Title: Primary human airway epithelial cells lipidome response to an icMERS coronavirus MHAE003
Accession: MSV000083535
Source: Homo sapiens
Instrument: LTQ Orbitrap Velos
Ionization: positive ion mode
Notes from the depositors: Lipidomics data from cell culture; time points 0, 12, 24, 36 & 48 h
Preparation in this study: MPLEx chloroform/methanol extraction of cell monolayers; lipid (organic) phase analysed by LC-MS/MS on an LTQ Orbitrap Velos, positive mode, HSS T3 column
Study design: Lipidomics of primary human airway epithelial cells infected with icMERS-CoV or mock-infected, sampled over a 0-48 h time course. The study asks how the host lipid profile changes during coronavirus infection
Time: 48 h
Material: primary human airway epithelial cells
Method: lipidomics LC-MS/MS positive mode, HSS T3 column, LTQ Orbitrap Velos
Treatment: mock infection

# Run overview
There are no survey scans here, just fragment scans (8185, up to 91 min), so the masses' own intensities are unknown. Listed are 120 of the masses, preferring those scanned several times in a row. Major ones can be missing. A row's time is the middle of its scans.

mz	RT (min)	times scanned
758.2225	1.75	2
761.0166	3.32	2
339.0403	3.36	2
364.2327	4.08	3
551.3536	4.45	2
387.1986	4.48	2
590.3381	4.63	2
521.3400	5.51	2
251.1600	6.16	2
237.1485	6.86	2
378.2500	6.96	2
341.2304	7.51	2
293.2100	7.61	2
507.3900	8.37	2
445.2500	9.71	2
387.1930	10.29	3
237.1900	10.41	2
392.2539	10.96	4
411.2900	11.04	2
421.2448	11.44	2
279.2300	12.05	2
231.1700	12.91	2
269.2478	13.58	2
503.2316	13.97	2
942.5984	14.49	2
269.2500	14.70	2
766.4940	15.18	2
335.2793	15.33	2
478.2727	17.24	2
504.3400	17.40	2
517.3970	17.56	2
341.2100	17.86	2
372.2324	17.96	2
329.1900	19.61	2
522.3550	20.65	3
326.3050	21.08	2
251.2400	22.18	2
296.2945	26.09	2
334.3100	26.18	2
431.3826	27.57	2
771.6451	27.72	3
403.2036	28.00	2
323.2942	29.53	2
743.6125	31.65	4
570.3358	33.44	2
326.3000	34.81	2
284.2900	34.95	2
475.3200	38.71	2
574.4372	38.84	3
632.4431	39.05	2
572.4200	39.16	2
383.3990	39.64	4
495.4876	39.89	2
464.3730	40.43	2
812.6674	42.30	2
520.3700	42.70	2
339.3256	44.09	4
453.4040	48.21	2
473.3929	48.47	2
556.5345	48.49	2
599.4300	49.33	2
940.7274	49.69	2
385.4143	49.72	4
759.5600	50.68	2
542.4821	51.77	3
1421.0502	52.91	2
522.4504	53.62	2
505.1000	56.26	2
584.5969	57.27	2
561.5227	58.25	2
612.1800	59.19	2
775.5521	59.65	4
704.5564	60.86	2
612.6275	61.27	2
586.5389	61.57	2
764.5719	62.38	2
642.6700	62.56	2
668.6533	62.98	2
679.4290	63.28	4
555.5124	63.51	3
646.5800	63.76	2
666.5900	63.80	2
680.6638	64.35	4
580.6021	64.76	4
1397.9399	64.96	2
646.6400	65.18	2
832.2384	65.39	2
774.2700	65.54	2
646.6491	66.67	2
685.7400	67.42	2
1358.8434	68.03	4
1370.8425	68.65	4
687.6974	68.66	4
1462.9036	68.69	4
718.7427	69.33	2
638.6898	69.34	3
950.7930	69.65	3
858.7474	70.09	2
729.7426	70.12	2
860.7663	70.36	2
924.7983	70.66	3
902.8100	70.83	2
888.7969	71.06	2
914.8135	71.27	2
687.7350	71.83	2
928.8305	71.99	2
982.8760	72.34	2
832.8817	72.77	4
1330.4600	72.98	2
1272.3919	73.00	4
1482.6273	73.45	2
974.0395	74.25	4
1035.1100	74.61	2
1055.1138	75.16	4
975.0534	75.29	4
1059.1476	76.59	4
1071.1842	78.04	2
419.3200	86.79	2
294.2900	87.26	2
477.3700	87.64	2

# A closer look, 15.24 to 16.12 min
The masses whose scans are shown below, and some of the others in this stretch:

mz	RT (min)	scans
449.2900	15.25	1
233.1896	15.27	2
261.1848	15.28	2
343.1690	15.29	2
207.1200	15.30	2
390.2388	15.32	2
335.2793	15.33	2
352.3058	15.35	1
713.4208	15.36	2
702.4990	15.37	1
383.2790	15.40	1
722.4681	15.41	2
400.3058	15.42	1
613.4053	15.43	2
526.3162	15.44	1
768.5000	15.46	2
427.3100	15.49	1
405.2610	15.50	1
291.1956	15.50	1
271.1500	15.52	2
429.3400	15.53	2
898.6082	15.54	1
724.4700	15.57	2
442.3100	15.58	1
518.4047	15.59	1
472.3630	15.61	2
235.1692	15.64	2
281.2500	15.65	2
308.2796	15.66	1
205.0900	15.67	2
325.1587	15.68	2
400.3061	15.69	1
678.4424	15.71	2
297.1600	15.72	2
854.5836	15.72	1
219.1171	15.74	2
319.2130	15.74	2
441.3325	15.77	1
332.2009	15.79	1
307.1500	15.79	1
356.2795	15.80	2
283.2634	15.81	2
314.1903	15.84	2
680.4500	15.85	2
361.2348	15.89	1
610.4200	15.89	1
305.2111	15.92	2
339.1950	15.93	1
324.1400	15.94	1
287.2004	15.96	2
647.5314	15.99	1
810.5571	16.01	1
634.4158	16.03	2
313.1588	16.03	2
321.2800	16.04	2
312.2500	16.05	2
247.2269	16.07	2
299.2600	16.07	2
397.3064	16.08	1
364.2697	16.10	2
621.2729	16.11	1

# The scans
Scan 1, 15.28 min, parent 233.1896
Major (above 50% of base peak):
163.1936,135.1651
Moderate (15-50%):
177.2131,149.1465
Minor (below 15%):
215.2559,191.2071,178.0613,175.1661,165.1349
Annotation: Composition C16H25O+; not identified further. This scan alone may not settle the call. Much of the strong signal is not assigned to this ion.

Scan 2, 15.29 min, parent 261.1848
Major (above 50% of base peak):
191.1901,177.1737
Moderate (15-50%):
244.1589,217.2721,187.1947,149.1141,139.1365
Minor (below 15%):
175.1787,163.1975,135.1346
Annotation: Composition C17H25O2+; not identified further. This scan alone may not settle the call. Much of the strong signal is not assigned to this ion.

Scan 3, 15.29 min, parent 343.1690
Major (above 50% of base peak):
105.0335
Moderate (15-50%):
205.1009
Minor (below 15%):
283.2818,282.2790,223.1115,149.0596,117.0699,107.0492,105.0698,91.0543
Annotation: Ion C24H23O2+, likely [M+H]+ of C24H22O2; structure open.
Possible structures for C24H22O2 [M+H]+ (probability):
- 1,3,6-triphenylhexane-1,6-dione, O=C(CCC(CC(=O)c1ccccc1)c1ccccc1)c1ccccc1 9%
- O=C(CC(C(=O)CCc1ccccc1)c1ccccc1)c1ccccc1 (in silico) 5%
- not listed 86%
Assigned peaks:
- 91.0543 C7H7+
- 105.0335 C7H5O+
- 105.0698 C8H9+
- 107.0492 C7H7O+
- 117.0699 C9H9+
- 149.0596 C9H9O2+ (loss of C15H14)
- 205.1009 C16H13+ (loss of C8H10O2)
- 223.1115 C16H15O+ (loss of C8H8O)

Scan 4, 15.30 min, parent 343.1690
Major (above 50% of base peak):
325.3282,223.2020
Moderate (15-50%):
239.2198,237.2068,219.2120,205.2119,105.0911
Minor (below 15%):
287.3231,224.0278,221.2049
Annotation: Best ion formula, uncertain: C24H23O2+. This scan alone may not settle the call. Much of the strong signal is not assigned to this ion.

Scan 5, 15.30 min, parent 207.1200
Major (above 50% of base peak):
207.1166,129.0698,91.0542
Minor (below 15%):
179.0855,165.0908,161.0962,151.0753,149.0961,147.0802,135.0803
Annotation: Low-mass fragments fit 91.0542 C7H7+. Commonly read as 91.0542 (benzyl or tropylium), though other structures fit. Tentative formulas, best first: C13H19S+, score 0.47.

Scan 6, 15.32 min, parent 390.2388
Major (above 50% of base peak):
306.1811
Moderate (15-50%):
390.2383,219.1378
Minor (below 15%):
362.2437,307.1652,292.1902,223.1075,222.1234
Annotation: Ion C21H32N3O4+, likely [M+H]+ of C21H31N3O4; structure open.
Assigned peaks:
- 219.1378 C14H19O2+ (loss of C7H13N3O2)
- 292.1902 C17H26NO3+ (loss of C4H6N2O)
- 306.1811 C16H24N3O3+ (loss of C5H8O)
- 390.2383 C21H32N3O4+ precursor

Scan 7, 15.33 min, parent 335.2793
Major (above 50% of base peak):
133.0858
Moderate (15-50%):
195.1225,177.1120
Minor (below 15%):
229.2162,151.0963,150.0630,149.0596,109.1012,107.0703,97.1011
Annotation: [M+H]+ of C18H38O5; a weak lead is 2-[2-[2-(2-decoxyethoxy)ethoxy]ethoxy]ethanol, CCCCCCCCCCOCCOCCOCCOCCO or something close to it. Class: Organooxygen compounds.
Assigned peaks:
- 107.0703 C4H11O3+
- 151.0963 C6H15O4+ (loss of C12H24O)
- 195.1225 C8H19O5+ (loss of C10H20)

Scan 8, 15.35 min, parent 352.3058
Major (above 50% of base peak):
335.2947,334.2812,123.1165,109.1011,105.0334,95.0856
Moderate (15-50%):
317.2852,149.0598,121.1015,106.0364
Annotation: Low-mass fragments fit 123.1165 C9H15+, 121.1015 C9H13+, 109.1011 C8H13+, 95.0856 C7H11+.

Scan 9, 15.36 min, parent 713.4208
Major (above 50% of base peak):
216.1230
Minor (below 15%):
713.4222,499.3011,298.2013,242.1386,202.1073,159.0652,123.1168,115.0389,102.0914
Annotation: Best ion formula, uncertain: C36H61N2O12+.
Assigned peaks:
- 123.1168 C9H15+
- 159.0652 C7H11O4+
- 216.1230 C10H18NO4+
- 242.1386 C12H20NO4+
- 298.2013 C16H28NO4+
- 499.3011 C25H43N2O8+
- 713.4222 C36H61N2O12+ precursor

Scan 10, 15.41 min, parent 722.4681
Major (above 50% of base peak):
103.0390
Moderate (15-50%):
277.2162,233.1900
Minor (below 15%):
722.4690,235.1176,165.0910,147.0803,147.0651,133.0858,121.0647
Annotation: [M+NH4]+ of C36H64O13; best candidate, uncertain: CC(C)(C)CC(C)(C)c1ccc(OCCOCCOCCOCCOCCOCCOCCOCCOCCOCCOCC(=O)O)cc1.
Possible structures for C36H64O13 [M+NH4]+ (probability):
- CC(C)(C)CC(C)(C)c1ccc(OCCOCCOCCOCCOCCOCCOCCOCCOCCOCCOCC(=O)O)cc1 54%
- CCCCCCCCc1ccc(OCCOCCOCCOCCOCCOCCOCCOCCOCCOCCOCC(=O)O)cc1 14%
- not listed 32%
Assigned peaks:
- 103.0390 C4H7O3+
- 121.0647 C8H9O+
- 133.0858 C6H13O3+
- 147.0651 C6H11O4+
- 147.0803 C10H11O+
- 165.0910 C10H13O2+
- 233.1900 C16H25O+
- 235.1176 C10H19O6+
- 277.2162 C18H29O2+
- 722.4690 C36H68NO13+ precursor

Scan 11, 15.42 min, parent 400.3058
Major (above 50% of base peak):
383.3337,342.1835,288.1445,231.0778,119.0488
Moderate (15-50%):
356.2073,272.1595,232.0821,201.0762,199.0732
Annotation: Best ion formula, uncertain: C22H42NO5+. This scan alone may not settle the call. Much of the strong signal is not assigned to this ion.

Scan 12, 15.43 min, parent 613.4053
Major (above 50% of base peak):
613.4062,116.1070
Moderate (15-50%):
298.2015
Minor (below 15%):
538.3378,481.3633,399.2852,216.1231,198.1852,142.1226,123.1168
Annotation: Ion C32H57N2O9+, likely [M+H]+ of C32H56N2O9; structure open.
Assigned peaks:
- 116.1070 C6H14NO+
- 123.1168 C9H15+
- 142.1226 C8H16NO+
- 198.1852 C12H24NO+
- 216.1231 C10H18NO4+
- 298.2015 C16H28NO4+
- 399.2852 C21H39N2O5+
- 613.4062 C32H57N2O9+ precursor

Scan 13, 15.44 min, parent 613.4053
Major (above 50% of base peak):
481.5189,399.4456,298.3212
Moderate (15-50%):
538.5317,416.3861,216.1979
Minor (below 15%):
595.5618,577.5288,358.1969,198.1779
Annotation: Best ion formula, uncertain: C32H57N2O9+. This scan alone may not settle the call.

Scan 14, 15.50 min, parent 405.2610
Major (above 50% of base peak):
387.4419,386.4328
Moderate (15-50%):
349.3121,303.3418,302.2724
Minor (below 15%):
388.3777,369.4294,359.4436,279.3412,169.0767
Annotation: Composition C22H38NaO5+; not identified further. Another ion of the same compound would help confirm this. Much of the strong signal is not assigned to this ion.

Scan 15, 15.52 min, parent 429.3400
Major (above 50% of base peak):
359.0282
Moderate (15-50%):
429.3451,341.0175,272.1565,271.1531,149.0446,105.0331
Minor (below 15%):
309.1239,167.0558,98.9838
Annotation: Likely siloxane background ion.

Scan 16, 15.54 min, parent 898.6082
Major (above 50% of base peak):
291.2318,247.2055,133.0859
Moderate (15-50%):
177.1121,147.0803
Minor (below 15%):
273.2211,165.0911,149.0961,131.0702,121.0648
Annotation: [M+NH4]+ of C45H84O16; a weak lead is CCCCCCCCCc1ccc(OCCOCCOCCOCCOCCOCCOCCOCCOCCOCCOCCOCCOCCOCCOCCO)cc1 or something close to it.
Possible structures for C45H84O16 [M+NH4]+ (probability):
- CCCCCCCCCc1ccc(OCCOCCOCCOCCOCCOCCOCCOCCOCCOCCOCCOCCOCCOCCOCCO)cc1 25%
- CCCCCC(C)(CC)c1ccc(OCCOCCOCCOCCOCCOCCOCCOCCOCCOCCOCCOCCOCCOCCOCCO)cc1 4%
- not listed 71%
Assigned peaks:
- 121.0648 C8H9O+
- 131.0702 C6H11O3+
- 133.0859 C6H13O3+
- 147.0803 C10H11O+
- 149.0961 C10H13O+
- 165.0911 C10H13O2+
- 177.1121 C8H17O4+
- 247.2055 C17H27O+
- 273.2211 C19H29O+
- 291.2318 C19H31O2+

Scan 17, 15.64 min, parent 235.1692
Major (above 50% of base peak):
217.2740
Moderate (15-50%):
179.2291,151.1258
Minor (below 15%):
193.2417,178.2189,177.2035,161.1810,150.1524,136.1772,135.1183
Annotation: Composition C15H23O2+; not identified further. This scan alone may not settle the call. Much of the strong signal is not assigned to this ion.

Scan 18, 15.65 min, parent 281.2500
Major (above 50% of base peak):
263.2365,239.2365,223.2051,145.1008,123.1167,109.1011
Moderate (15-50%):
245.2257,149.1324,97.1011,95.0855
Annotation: Unknown.

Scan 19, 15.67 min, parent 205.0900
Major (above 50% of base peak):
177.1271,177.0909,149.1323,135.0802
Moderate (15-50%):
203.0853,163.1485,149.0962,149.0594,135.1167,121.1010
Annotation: Unknown.

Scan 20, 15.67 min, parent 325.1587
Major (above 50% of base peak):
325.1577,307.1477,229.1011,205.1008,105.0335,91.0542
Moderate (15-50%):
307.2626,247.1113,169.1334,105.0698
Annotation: Ion C24H21O+, likely [M+H]+ of C24H20O; structure open.
Assigned peaks:
- 91.0542 C7H7+
- 105.0335 C7H5O+
- 105.0698 C8H9+
- 205.1008 C16H13+ (loss of C8H8O)
- 229.1011 C18H13+ (loss of C6H8O)
- 247.1113 C18H15O+ (loss of C6H6)
- 307.1477 C24H19+ (loss of H2O)
- 325.1577 C24H21O+ precursor

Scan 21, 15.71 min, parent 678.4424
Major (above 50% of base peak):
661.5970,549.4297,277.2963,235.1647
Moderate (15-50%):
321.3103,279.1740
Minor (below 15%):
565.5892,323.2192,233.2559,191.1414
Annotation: Composition C34H64NO12+; not identified further. This scan alone may not settle the call. Much of the strong signal is not assigned to this ion.

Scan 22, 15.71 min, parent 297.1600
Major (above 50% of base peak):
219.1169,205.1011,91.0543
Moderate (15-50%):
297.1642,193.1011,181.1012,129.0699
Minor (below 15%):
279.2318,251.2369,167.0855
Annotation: Low-mass fragments fit 129.0699 C10H9+, 91.0543 C7H7+. Commonly read as 91.0543 (benzyl or tropylium), though other structures fit. Tentative formulas, best first: C18H21N2O2+, score 0.43.

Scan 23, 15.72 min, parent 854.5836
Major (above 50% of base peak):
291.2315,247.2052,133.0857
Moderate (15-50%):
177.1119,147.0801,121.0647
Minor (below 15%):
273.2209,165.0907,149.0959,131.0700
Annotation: [M+NH4]+ of C43H80O15; a weak lead is CCCCCCCCCc1ccc(OCCOCCOCCOCCOCCOCCOCCOCCOCCOCCOCCOCCOCCOCCO)cc1 or something close to it. Class: Phenol ethers.
Possible structures for C43H80O15 [M+NH4]+ (probability):
- CCCCCCCCCc1ccc(OCCOCCOCCOCCOCCOCCOCCOCCOCCOCCOCCOCCOCCOCCO)cc1 23%
- CCC(C)CCC(CC)c1ccc(OCCOCCOCCOCCOCCOCCOCCOCCOCCOCCOCCOCCOCCOCCO)cc1 4%
- CCCCCCC(C)(C)c1ccc(OCCOCCOCCOCCOCCOCCOCCOCCOCCOCCOCCOCCOCCOCCO)cc1 3%
- not listed 70%
Assigned peaks:
- 121.0647 C8H9O+
- 131.0700 C6H11O3+
- 133.0857 C6H13O3+
- 147.0801 C10H11O+
- 149.0959 C10H13O+
- 165.0907 C10H13O2+
- 177.1119 C8H17O4+
- 247.2052 C17H27O+
- 273.2209 C19H29O+
- 291.2315 C19H31O2+

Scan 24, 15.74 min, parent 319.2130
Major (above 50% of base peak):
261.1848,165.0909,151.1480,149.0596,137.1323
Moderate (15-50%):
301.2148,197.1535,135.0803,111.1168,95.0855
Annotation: Low-mass fragments fit 151.1480 C11H19+, 137.1323 C10H17+, 111.1168 C8H15+, 95.0855 C7H11+. Tentative formulas, best first: C17H27N4O2+, score 0.08.

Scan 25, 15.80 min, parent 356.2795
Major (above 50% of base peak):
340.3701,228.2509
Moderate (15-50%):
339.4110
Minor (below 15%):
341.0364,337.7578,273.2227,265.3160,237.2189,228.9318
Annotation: Best ion formula, uncertain: C20H38NO4+. This scan alone may not settle the call. Much of the strong signal is not assigned to this ion.

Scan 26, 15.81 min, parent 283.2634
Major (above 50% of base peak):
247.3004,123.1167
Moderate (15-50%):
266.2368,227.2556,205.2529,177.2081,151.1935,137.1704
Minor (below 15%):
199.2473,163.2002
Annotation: Composition C18H35O2+; not identified further. This scan alone may not settle the call. Much of the strong signal is not assigned to this ion.

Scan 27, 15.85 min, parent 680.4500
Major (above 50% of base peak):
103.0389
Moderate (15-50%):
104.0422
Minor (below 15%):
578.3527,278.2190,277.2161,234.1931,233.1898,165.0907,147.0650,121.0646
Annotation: Best ion formula, uncertain: C34H64NO12+. What was isolated is the M+2 isotope of that ion.

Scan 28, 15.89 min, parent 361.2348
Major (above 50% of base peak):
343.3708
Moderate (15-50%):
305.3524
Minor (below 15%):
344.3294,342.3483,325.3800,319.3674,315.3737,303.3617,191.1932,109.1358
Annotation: Best ion formula, uncertain: C20H34NaO4+. Another ion of the same compound would help confirm this. Much of the strong signal is not assigned to this ion.

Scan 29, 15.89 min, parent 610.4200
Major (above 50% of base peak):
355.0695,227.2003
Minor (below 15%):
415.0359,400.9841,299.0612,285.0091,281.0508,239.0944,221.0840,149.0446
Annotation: Likely siloxane background ion.

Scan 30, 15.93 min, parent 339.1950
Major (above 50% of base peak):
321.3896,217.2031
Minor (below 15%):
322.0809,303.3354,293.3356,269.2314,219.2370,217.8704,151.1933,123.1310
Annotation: Best ion formula, uncertain: C22H27O3+. This scan alone may not settle the call. Much of the strong signal is not assigned to this ion.

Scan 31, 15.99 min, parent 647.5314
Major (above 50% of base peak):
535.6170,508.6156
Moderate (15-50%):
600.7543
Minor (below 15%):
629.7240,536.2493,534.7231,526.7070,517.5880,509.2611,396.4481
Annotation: Likely inorganic or metal-containing ion.

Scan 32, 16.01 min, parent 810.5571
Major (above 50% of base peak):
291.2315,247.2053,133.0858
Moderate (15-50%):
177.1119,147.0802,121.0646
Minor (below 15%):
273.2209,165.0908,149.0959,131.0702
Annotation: [M+NH4]+ of C41H76O14; a weak lead is CCCCCCCCCc1ccc(OCCOCCOCCOCCOCCOCCOCCOCCOCCOCCOCCOCCOCCO)cc1 or something close to it.
Possible structures for C41H76O14 [M+NH4]+ (probability):
- CCCCCCCCCc1ccc(OCCOCCOCCOCCOCCOCCOCCOCCOCCOCCOCCOCCOCCO)cc1 38%
- CCC(C)CCC(CC)c1ccc(OCCOCCOCCOCCOCCOCCOCCOCCOCCOCCOCCOCCOCCO)cc1 6%
- CCCCCCC(C)(C)c1ccc(OCCOCCOCCOCCOCCOCCOCCOCCOCCOCCOCCOCCOCCO)cc1 5%
- CCCCCC(C)(CC)c1ccc(OCCOCCOCCOCCOCCOCCOCCOCCOCCOCCOCCOCCOCCO)cc1 4%
- not listed 47%
Assigned peaks:
- 121.0646 C8H9O+
- 131.0702 C6H11O3+
- 133.0858 C6H13O3+
- 147.0802 C10H11O+
- 149.0959 C10H13O+
- 165.0908 C10H13O2+
- 177.1119 C8H17O4+
- 247.2053 C17H27O+
- 273.2209 C19H29O+
- 291.2315 C19H31O2+

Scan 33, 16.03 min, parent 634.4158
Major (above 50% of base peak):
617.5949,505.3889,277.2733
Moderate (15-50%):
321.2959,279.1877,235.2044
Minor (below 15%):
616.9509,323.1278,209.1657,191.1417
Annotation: Composition C32H60NO11+; not identified further. This scan alone may not settle the call. Much of the strong signal is not assigned to this ion.

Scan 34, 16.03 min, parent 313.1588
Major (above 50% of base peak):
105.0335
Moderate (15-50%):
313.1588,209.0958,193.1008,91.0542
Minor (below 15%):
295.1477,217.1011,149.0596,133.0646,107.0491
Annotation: Ion C23H21O+, likely [M+H]+ of C23H20O; structure open.
Possible structures for C23H20O [M+H]+ (probability):
- 1,3,5-triphenylpent-2-en-1-one, O=C(C=C(CCc1ccccc1)c1ccccc1)c1ccccc1 18%
- 2-benzyl-1,4-diphenylbut-3-en-1-one, O=C(c1ccccc1)C(C=Cc1ccccc1)Cc1ccccc1 8%
- [(2R,3R)-2,3-diphenylcyclobutyl]-phenylmethanone, O=C(c1ccccc1)C1CC(c2ccccc2)C1c1ccccc1 3%
- not listed 71%
Assigned peaks:
- 91.0542 C7H7+
- 105.0335 C7H5O+
- 107.0491 C7H7O+
- 133.0646 C9H9O+ (loss of C14H12)
- 193.1008 C15H13+ (loss of C8H8O)
- 209.0958 C15H13O+ (loss of C8H8)
- 217.1011 C17H13+ (loss of C6H8O)
- 295.1477 C23H19+ (loss of H2O)
- 313.1588 C23H21O+ precursor

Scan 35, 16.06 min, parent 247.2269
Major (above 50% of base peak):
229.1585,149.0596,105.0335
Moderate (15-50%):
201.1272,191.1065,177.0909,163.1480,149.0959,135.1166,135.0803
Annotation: Unknown.

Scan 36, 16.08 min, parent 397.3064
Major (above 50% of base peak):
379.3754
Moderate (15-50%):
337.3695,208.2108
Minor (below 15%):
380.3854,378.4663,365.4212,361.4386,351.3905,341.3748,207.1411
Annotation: Best ion formula, uncertain: C22H41N2O4+. Another ion of the same compound would help confirm this. Much of the strong signal is not assigned to this ion.

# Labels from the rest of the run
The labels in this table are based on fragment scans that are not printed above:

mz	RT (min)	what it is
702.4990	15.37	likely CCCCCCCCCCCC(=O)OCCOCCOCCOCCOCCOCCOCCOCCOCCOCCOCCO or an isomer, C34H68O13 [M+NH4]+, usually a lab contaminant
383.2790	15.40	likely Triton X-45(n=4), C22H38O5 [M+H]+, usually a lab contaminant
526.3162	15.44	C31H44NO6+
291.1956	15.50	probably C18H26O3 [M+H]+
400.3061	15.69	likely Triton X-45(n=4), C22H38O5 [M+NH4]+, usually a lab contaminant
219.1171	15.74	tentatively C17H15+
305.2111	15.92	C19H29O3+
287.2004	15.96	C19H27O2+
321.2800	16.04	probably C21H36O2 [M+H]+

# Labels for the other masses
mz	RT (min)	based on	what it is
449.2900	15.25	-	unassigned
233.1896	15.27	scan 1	probably C16H25O+ (the spectrum may be mixed)
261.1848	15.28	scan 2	probably C17H25O2+ (the spectrum may be mixed)
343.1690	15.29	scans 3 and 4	probably C24H22O2 [M+H]+
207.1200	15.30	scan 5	unassigned
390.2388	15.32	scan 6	probably C21H31N3O4 [M+H]+
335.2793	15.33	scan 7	tentatively 2-[2-[2-(2-decoxyethoxy)ethoxy]ethoxy]ethanol or an isomer, C18H38O5 [M+H]+, usually a lab contaminant
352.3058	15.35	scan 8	unassigned
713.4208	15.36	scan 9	tentatively C36H61N2O12+
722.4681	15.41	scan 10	tentatively CC(C)(C)CC(C)(C)c1ccc(OCCOCCOCCOCCOCCOCCOCCOCCOCCOCCOCC(=O)O)cc1, C36H64O13 [M+NH4]+, usually a lab contaminant
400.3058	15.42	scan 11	tentatively C22H42NO5+ (the spectrum may be mixed)
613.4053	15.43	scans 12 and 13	probably C32H56N2O9 [M+H]+
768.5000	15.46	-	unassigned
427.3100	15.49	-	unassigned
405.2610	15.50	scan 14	probably C22H38NaO5+ (the spectrum may be mixed)
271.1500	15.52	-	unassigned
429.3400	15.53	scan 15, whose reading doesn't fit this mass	unassigned
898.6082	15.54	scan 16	tentatively CCCCCCCCCc1ccc(OCCOCCOCCOCCOCCOCCOCCOCCOCCOCCOCCOCCOCCOCCOCCO)cc1 or an isomer, C45H84O16 [M+NH4]+, usually a lab contaminant
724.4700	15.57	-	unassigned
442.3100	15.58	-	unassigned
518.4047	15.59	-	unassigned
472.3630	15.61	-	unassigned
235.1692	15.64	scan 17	probably C15H23O2+ (the spectrum may be mixed)
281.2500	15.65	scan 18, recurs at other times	unassigned (perhaps background, or a peak's tail)
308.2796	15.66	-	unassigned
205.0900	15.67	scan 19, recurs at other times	unassigned (perhaps background, or a peak's tail)
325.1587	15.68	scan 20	probably C24H20O [M+H]+
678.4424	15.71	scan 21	probably C34H64NO12+ (the spectrum may be mixed), in a PEG-type series, so probably a contaminant
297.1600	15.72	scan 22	unassigned
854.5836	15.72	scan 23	tentatively CCCCCCCCCc1ccc(OCCOCCOCCOCCOCCOCCOCCOCCOCCOCCOCCOCCOCCOCCO)cc1 or an isomer, C43H80O15 [M+NH4]+, usually a lab contaminant
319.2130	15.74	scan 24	unassigned
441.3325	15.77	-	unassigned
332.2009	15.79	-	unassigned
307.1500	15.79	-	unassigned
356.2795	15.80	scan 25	tentatively C20H38NO4+ (the spectrum may be mixed)
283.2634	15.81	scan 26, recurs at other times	probably C18H35O2+ (the spectrum may be mixed) (perhaps background, or a peak's tail)
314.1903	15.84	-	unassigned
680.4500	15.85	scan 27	perhaps an isotope peak of C34H64NO12+
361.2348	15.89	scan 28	tentatively C20H34NaO4+ (the spectrum may be mixed)
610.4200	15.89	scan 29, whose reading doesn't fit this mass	unassigned
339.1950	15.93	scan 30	tentatively C22H27O3+ (the spectrum may be mixed)
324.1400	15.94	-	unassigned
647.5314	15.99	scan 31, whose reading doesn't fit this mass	unassigned
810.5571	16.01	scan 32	tentatively CCCCCCCCCc1ccc(OCCOCCOCCOCCOCCOCCOCCOCCOCCOCCOCCOCCOCCO)cc1 or an isomer, C41H76O14 [M+NH4]+, usually a lab contaminant
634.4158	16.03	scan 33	probably C32H60NO11+ (the spectrum may be mixed), in a PEG-type series, so probably a contaminant
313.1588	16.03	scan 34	probably C23H20O [M+H]+
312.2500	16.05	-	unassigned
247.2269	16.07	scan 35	unassigned
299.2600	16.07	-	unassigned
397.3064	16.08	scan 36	tentatively C22H41N2O4+ (the spectrum may be mixed)
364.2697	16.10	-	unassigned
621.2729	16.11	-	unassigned